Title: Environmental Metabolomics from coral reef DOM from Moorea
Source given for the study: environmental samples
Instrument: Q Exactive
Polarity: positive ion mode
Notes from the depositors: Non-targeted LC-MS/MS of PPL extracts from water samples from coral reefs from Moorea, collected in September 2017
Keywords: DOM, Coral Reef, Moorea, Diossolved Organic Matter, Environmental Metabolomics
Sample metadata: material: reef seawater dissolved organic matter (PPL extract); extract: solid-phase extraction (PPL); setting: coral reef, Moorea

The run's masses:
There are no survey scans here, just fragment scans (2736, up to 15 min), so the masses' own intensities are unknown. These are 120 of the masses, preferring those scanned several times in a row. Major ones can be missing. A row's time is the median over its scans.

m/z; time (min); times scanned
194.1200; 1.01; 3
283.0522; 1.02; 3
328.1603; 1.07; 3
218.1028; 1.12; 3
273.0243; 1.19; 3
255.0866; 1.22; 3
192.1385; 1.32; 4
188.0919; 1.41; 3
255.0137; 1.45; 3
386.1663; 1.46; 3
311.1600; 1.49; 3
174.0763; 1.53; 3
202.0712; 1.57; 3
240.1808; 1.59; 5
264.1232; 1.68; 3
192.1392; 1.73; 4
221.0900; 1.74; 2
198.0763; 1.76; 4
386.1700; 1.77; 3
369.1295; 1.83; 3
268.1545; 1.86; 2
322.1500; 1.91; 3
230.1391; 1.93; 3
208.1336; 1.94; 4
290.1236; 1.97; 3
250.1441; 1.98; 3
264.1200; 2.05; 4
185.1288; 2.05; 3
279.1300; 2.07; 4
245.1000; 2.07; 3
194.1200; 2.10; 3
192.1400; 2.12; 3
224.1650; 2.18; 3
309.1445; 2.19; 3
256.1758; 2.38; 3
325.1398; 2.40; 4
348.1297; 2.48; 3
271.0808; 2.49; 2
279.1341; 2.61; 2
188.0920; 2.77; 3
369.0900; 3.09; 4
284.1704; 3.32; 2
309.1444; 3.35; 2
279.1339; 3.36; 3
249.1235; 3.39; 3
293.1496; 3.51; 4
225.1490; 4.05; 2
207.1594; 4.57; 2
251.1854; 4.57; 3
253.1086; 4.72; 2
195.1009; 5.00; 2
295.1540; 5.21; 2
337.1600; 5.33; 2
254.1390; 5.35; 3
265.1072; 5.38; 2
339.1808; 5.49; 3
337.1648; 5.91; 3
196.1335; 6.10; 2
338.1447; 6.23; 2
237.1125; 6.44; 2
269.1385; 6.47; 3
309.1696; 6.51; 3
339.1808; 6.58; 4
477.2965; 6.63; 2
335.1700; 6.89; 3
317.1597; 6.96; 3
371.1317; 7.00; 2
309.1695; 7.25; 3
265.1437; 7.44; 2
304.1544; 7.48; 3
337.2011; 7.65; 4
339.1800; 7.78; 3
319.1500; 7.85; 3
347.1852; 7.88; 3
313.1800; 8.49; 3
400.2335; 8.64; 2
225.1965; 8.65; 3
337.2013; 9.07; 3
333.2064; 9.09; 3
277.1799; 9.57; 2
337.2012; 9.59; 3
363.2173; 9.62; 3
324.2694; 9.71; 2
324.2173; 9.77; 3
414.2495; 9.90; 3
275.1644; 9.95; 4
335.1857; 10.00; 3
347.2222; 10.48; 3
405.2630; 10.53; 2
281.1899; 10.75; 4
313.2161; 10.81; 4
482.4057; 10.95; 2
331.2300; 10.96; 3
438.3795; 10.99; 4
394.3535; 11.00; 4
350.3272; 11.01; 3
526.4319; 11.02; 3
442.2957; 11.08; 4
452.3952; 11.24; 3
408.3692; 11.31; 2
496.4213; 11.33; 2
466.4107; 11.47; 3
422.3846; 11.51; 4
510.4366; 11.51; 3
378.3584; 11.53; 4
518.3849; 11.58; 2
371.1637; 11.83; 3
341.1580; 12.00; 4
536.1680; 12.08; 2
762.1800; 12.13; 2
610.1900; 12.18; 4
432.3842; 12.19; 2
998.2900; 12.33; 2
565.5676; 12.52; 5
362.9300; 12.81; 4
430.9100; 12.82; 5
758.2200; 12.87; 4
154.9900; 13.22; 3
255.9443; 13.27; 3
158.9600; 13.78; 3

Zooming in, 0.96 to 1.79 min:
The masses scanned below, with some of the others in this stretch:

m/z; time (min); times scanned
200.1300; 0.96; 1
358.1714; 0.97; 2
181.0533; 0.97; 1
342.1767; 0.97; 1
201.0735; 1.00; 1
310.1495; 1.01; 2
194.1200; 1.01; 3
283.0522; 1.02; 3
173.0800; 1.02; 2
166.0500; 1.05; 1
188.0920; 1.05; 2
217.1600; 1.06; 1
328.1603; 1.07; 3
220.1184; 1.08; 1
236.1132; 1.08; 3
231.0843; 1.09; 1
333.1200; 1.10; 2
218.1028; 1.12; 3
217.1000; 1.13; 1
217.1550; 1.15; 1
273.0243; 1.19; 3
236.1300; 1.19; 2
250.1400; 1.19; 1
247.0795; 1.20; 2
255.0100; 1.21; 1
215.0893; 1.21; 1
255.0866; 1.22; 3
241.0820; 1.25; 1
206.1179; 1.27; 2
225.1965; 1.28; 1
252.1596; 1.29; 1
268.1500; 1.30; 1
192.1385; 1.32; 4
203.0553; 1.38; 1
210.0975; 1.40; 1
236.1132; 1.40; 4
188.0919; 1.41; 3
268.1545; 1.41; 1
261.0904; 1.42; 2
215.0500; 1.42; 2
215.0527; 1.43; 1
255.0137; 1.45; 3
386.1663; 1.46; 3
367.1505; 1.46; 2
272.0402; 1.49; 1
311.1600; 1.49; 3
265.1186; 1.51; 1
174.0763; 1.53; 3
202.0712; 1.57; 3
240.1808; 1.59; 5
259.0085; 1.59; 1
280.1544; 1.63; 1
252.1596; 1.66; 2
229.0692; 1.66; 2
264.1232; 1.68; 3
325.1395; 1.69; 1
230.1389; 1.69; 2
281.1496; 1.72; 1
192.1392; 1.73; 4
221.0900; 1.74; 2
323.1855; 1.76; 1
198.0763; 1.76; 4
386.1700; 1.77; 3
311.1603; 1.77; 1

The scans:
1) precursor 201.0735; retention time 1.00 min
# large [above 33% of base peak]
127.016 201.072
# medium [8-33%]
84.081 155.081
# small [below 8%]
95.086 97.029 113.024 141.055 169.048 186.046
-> By mass alone: 155.081 C7H11N2O2+. No formula scored well. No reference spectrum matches.

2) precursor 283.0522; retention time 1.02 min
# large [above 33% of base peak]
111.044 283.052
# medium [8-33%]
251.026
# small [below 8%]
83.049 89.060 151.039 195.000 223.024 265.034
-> Mass differences fit CH4O to 251.026. By mass alone: 83.049 C5H7O+. Tentative formulas, best first: C17H12ClO2+, score 0.47; C16H12O3P+, score 0.11. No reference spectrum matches.

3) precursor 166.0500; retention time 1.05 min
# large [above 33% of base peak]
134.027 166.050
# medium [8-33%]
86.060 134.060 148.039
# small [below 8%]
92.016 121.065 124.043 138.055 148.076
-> Mass differences fit H2O to 148.039, CO to 138.055. Peaks explained: 148.039 C8H6NO2+, 138.055 C7H8NO2+. C8H8NO3+; most likely C8H7NO3 as [M+H]+. No structure assigned.

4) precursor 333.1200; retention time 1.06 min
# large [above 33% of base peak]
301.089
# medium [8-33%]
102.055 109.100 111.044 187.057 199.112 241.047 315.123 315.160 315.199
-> By mass alone: 111.044 C6H7O2+, 102.055 C4H8NO2+. No formula scored well. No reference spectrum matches.

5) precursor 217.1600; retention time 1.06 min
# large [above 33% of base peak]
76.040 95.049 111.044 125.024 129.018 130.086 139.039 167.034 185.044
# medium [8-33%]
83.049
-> By mass alone: 95.049 C6H7O+, 83.049 C5H7O+. No formula scored well. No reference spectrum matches.

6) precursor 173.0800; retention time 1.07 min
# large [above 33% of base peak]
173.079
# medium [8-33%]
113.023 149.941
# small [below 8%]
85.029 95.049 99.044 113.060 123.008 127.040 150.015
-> Mass differences fit C2H4O2 to 113.060. By mass alone: 113.060 C6H9O2+, 113.023 C5H5O3+, 99.044 C5H7O2+, 95.049 C6H7O+, 85.029 C4H5O2+. No formula scored well. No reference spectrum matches.

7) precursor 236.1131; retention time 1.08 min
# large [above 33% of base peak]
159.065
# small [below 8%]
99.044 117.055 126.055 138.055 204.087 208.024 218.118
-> Likely triacetin, CC(=O)OCC(COC(C)=O)OC(C)=O (C9H14O6, [M+NH4]+).
Possible structures for C9H14O6 [M+NH4]+ (probability):
- 0.80 triacetin, CC(=O)OCC(COC(C)=O)OC(C)=O
- 0.04 1,1-diacetyloxypropan-2-yl acetate, CC(=O)OC(C)C(OC(C)=O)OC(C)=O
- 0.16 other

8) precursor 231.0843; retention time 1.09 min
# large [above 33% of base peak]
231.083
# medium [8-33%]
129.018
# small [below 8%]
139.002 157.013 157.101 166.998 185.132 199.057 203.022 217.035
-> By mass alone: 157.013 C6H5O5+. No formula scored well. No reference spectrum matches.

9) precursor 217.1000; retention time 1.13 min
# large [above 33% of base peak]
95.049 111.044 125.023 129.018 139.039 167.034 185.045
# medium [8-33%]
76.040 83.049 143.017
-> By mass alone: 111.044 C6H7O2+, 95.049 C6H7O+, 83.049 C5H7O+, 76.040 C2H6NO2+. No formula scored well. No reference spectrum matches.

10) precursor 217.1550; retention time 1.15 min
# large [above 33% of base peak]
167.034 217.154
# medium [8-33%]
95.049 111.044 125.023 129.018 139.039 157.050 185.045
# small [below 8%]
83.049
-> Ion formula probably C10H21N2O3+. The call may need more than this one scan.

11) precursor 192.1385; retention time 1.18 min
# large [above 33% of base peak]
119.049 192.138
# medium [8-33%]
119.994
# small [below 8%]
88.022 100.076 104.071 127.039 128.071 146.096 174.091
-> The ion is C12H18NO+. Class: Benzene and substituted derivatives. This scan alone may not settle the call.

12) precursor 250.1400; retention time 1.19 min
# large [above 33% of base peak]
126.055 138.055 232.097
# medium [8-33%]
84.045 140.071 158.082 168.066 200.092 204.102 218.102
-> By mass alone: 158.082 C7H12NO3+, 140.071 C7H10NO2+, 126.055 C6H8NO2+, 84.045 C4H6NO+. Commonly read as 84.045 (glutamate or glutamine fragment), though other structures fit. No formula scored well. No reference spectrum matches.

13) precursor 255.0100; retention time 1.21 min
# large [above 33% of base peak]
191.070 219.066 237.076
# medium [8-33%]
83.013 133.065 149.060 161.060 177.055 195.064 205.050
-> Reads as calcium adduct ion (CaC10H12O3Cl+).

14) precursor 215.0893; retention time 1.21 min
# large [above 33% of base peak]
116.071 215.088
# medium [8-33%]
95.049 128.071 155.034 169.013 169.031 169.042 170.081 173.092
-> Ion formula probably C8H16NaO5+. This scan alone may not settle the call.

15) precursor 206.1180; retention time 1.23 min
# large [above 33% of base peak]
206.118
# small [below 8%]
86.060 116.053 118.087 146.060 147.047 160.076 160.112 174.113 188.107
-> Peaks explained: 160.112 C11H14N+, 118.087 C5H12NO2+, 86.060 C4H8NO+. The ion is C12H16NO2+.

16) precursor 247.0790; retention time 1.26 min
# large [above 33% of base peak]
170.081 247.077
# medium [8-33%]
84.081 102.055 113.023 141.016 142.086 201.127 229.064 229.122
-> By mass alone: 170.081 C8H12NO3+, 142.086 C7H12NO2+, 102.055 C4H8NO2+, 84.081 C5H10N+. Commonly read as 84.081 (lysine or pipecolate immonium), though other structures fit. No formula scored well. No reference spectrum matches.

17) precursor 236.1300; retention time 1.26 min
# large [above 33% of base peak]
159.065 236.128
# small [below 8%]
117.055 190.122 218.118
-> Ion formula probably C13H18NO3+.

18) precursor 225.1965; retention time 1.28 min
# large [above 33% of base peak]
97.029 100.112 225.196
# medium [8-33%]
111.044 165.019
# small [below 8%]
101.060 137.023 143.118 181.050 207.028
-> Fragment formulas: 143.118 C7H15N2O+, 100.112 C6H14N+. The ion is C13H25N2O+.

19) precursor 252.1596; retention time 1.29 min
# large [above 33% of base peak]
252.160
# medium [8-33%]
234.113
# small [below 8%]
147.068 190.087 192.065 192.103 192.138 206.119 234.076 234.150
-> Mass differences fit C2H6O to 206.119, C2H4O2 to 192.138. Ion formula probably C14H22NO3+.

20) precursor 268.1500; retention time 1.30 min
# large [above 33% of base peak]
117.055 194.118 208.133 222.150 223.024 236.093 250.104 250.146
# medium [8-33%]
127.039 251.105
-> By mass alone: 117.055 C5H9O3+. No formula scored well. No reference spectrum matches.

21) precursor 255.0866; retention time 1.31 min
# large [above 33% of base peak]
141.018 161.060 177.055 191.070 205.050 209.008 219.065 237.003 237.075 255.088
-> Mass differences fit H2O to 237.075, 2 H2O to 219.065, CH2O2 + H2O to 191.070. Fragments: 219.065 C12H11O4+, 205.050 C11H9O4+, 191.070 C11H11O3+, 177.055 C10H9O3+, 161.060 C10H9O2+, 141.018 C6H5O4+. C12H15O6+; most likely C12H14O6 as [M+H]+. No structure assigned.

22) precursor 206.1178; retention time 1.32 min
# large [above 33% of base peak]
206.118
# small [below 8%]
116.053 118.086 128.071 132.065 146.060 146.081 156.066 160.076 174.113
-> Mass differences fit C2H6O to 160.076, C6H6 to 128.071. Ion formula probably C12H16NO2+.

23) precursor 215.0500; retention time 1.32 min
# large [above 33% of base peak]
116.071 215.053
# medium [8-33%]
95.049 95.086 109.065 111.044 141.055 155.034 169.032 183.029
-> By mass alone: 141.055 C7H9O3+, 116.071 C5H10NO2+, 111.044 C6H7O2+, 109.065 C7H9O+, 95.049 C6H7O+. No formula scored well. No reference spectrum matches.

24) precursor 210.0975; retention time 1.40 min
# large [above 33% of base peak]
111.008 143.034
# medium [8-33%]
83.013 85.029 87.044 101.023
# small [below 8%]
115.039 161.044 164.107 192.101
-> Ion formula probably C7H16NO6+. The call may need more than this one scan.
Possible structures for C7H12O6 [M+NH4]+ (probability):
- 0.19 Quinic acid, O=C(O)C1(O)CC(O)C(O)C(O)C1
- 0.81 other

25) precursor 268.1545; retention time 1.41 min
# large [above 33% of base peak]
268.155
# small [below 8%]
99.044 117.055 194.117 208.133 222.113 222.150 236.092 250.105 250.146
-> Mass differences fit CH2O2 to 222.150, C2H6O to 222.113, C2H4O2 to 208.133. Fragments: 222.150 C13H20NO2+, 222.113 C12H16NO3+, 208.133 C12H18NO2+, 194.117 C11H16NO2+, 117.055 C5H9O3+, 99.044 C5H7O2+. C14H22NO4+; most likely C14H21NO4 as [M+H]+. No structure assigned.

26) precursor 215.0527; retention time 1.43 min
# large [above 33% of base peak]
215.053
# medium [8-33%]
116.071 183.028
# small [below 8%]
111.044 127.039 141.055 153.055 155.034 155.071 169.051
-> Mass differences fit CH4O to 183.028. No formula scored well. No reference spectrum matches.

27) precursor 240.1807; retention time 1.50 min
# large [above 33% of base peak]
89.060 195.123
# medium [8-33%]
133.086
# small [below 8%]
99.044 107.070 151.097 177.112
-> Mass differences fit C2H7N to 195.123. Assigned product ions: 195.123 C8H19O5+, 89.060 C4H9O2+. Likely 3,6,9,12-Tetraoxatetradecan-1-ol, CCOCCOCCOCCOCCO (C10H22O5, [M+NH4]+). Class: Organooxygen compounds.
Possible structures for C10H22O5 [M+NH4]+ (probability):
- 0.73 3,6,9,12-Tetraoxatetradecan-1-ol, CCOCCOCCOCCOCCO
- 0.27 other

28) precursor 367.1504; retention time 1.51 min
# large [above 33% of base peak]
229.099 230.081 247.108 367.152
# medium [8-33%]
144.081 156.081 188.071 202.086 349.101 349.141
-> Mass differences fit H2O to 349.141. Fragments: 247.108 C13H15N2O3+, 230.081 C13H12NO3+, 156.081 C11H10N+, 144.081 C10H10N+. [M+H]+ of C17H22N2O7; best candidate, uncertain: Tryptophan 2-C-mannoside, NC(Cc1c(C2OC(CO)C(O)C(O)C2O)[nH]c2ccccc12)C(=O)O.
Possible structures for C17H22N2O7 [M+H]+ (probability):
- 0.58 Tryptophan 2-C-mannoside, NC(Cc1c(C2OC(CO)C(O)C(O)C2O)[nH]c2ccccc12)C(=O)O
- 0.10 O=C(O)C1Cc2c([nH]c3ccccc23)C(C(O)C(O)C(O)C(O)CO)N1
- 0.06 1-beta-D-Glucopyranosyl-L-tryptophan, NC(Cc1cn(C2OC(CO)C(O)C(O)C2O)c2ccccc12)C(=O)O
- 0.26 other

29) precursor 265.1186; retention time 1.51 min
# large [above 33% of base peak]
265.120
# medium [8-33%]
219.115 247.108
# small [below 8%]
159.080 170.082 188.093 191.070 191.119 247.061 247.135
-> Mass differences fit H2O to 247.108, C2H2O3 to 191.119. Fragments: 247.108 C13H15N2O3+, 191.070 C11H11O3+. C13H17N2O4+; most likely C13H16N2O4 as [M+H]+. No structure assigned.

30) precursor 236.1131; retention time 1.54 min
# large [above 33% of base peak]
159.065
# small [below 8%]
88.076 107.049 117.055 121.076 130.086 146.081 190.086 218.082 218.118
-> Likely triacetin, CC(=O)OCC(COC(C)=O)OC(C)=O (C9H14O6, [M+NH4]+).
Possible structures for C9H14O6 [M+NH4]+ (probability):
- 0.81 triacetin, CC(=O)OCC(COC(C)=O)OC(C)=O
- 0.04 1,1-diacetyloxypropan-2-yl acetate, CC(=O)OC(C)C(OC(C)=O)OC(C)=O
- 0.15 other

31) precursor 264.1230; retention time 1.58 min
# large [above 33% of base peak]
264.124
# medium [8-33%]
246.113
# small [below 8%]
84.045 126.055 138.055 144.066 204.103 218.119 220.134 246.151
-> Mass differences fit H2O to 246.113, CO2 to 220.134, C2H4O2 to 204.103. The ion is C14H18NO4+. This scan alone may not settle the call.

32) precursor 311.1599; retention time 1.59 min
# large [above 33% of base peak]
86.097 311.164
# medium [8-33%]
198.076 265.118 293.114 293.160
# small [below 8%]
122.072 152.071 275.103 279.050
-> By mass alone: 86.097 C5H12N+. Commonly read as 86.097 (leucine or isoleucine immonium), though other structures fit. Tentative formulas, best first: C15H23N2O5+, score 0.12. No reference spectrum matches.

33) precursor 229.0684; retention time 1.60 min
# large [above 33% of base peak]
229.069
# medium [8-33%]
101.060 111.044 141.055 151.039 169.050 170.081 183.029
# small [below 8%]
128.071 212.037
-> Ion formula probably C8H14NaO6+. This scan alone may not settle the call.

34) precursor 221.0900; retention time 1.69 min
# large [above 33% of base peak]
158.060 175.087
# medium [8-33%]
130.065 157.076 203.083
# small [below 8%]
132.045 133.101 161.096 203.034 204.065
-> No formula scored well. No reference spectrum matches.

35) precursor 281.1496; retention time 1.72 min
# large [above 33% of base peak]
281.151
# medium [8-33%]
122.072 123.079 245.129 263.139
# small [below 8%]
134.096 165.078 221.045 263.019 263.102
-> Mass differences fit H2O to 263.139, 2 H2O to 245.129. The ion is C14H21N2O4+. This scan alone may not settle the call.

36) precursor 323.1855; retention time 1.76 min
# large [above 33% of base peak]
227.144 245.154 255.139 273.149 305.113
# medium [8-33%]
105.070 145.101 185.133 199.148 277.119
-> Fragments: 273.149 C17H21O3+, 255.139 C17H19O2+, 245.154 C16H21O2+, 227.144 C16H19O+, 199.148 C15H19+, 185.133 C14H17+. C18H27O5+; most likely C18H26O5 as [M+H]+. No structure assigned.

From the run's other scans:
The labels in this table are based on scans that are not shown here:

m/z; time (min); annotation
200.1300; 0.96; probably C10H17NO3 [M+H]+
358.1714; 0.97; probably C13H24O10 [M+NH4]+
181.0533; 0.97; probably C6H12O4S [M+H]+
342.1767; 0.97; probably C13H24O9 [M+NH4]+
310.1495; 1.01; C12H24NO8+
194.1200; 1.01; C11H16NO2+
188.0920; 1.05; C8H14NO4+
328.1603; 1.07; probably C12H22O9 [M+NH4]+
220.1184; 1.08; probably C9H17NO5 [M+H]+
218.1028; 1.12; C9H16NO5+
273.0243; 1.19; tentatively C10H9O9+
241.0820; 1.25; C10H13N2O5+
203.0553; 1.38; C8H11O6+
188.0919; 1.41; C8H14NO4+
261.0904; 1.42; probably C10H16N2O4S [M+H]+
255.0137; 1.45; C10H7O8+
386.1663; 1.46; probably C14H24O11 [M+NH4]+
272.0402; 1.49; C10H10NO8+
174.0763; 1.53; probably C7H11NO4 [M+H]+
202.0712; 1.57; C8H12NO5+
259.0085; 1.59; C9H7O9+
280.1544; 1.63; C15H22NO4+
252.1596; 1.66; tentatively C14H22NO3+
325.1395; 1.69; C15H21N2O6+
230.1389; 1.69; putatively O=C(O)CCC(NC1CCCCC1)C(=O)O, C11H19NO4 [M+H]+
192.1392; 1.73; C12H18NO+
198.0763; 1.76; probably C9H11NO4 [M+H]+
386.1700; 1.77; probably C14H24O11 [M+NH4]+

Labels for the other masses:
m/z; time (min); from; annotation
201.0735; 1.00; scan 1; unknown
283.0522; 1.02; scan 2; unknown
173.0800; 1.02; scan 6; unknown
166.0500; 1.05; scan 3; probably C8H7NO3 [M+H]+
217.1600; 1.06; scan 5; unknown
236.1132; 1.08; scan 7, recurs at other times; likely triacetin, C9H14O6 [M+NH4]+ (perhaps background, or a peak's tail)
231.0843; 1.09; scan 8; unknown
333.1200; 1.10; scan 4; unknown
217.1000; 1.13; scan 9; unknown
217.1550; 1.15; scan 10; tentatively C10H21N2O3+
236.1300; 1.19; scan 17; tentatively C13H18NO3+
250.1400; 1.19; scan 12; unknown
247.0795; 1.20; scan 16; unknown
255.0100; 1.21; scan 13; probably a calcium adduct ion
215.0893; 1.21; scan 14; tentatively C8H16NaO5+
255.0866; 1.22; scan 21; probably C12H14O6 [M+H]+
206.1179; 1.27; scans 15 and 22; C12H16NO2+
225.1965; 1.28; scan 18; probably C13H25N2O+
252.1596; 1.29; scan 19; tentatively C14H22NO3+
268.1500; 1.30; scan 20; unknown
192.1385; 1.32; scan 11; probably C12H18NO+
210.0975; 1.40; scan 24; tentatively C7H16NO6+
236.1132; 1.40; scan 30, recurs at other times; likely triacetin, C9H14O6 [M+NH4]+ (perhaps background, or a peak's tail)
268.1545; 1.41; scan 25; probably C14H21NO4 [M+H]+
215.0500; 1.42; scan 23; unknown
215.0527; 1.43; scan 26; unknown
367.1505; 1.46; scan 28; tentatively Tryptophan 2-C-mannoside, C17H22N2O7 [M+H]+
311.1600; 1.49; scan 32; unknown
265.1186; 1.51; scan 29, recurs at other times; probably C13H16N2O4 [M+H]+ (perhaps background, or a peak's tail)
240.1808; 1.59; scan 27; likely 3,6,9,12-Tetraoxatetradecan-1-ol, C10H22O5 [M+NH4]+, usually a lab contaminant
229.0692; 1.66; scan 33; tentatively C8H14NaO6+
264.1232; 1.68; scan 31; probably C14H18NO4+
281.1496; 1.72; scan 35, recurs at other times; probably C14H21N2O4+ (perhaps background, or a peak's tail)
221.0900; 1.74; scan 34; unknown
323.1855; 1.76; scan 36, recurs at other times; probably C18H26O5 [M+H]+ (perhaps background, or a peak's tail)
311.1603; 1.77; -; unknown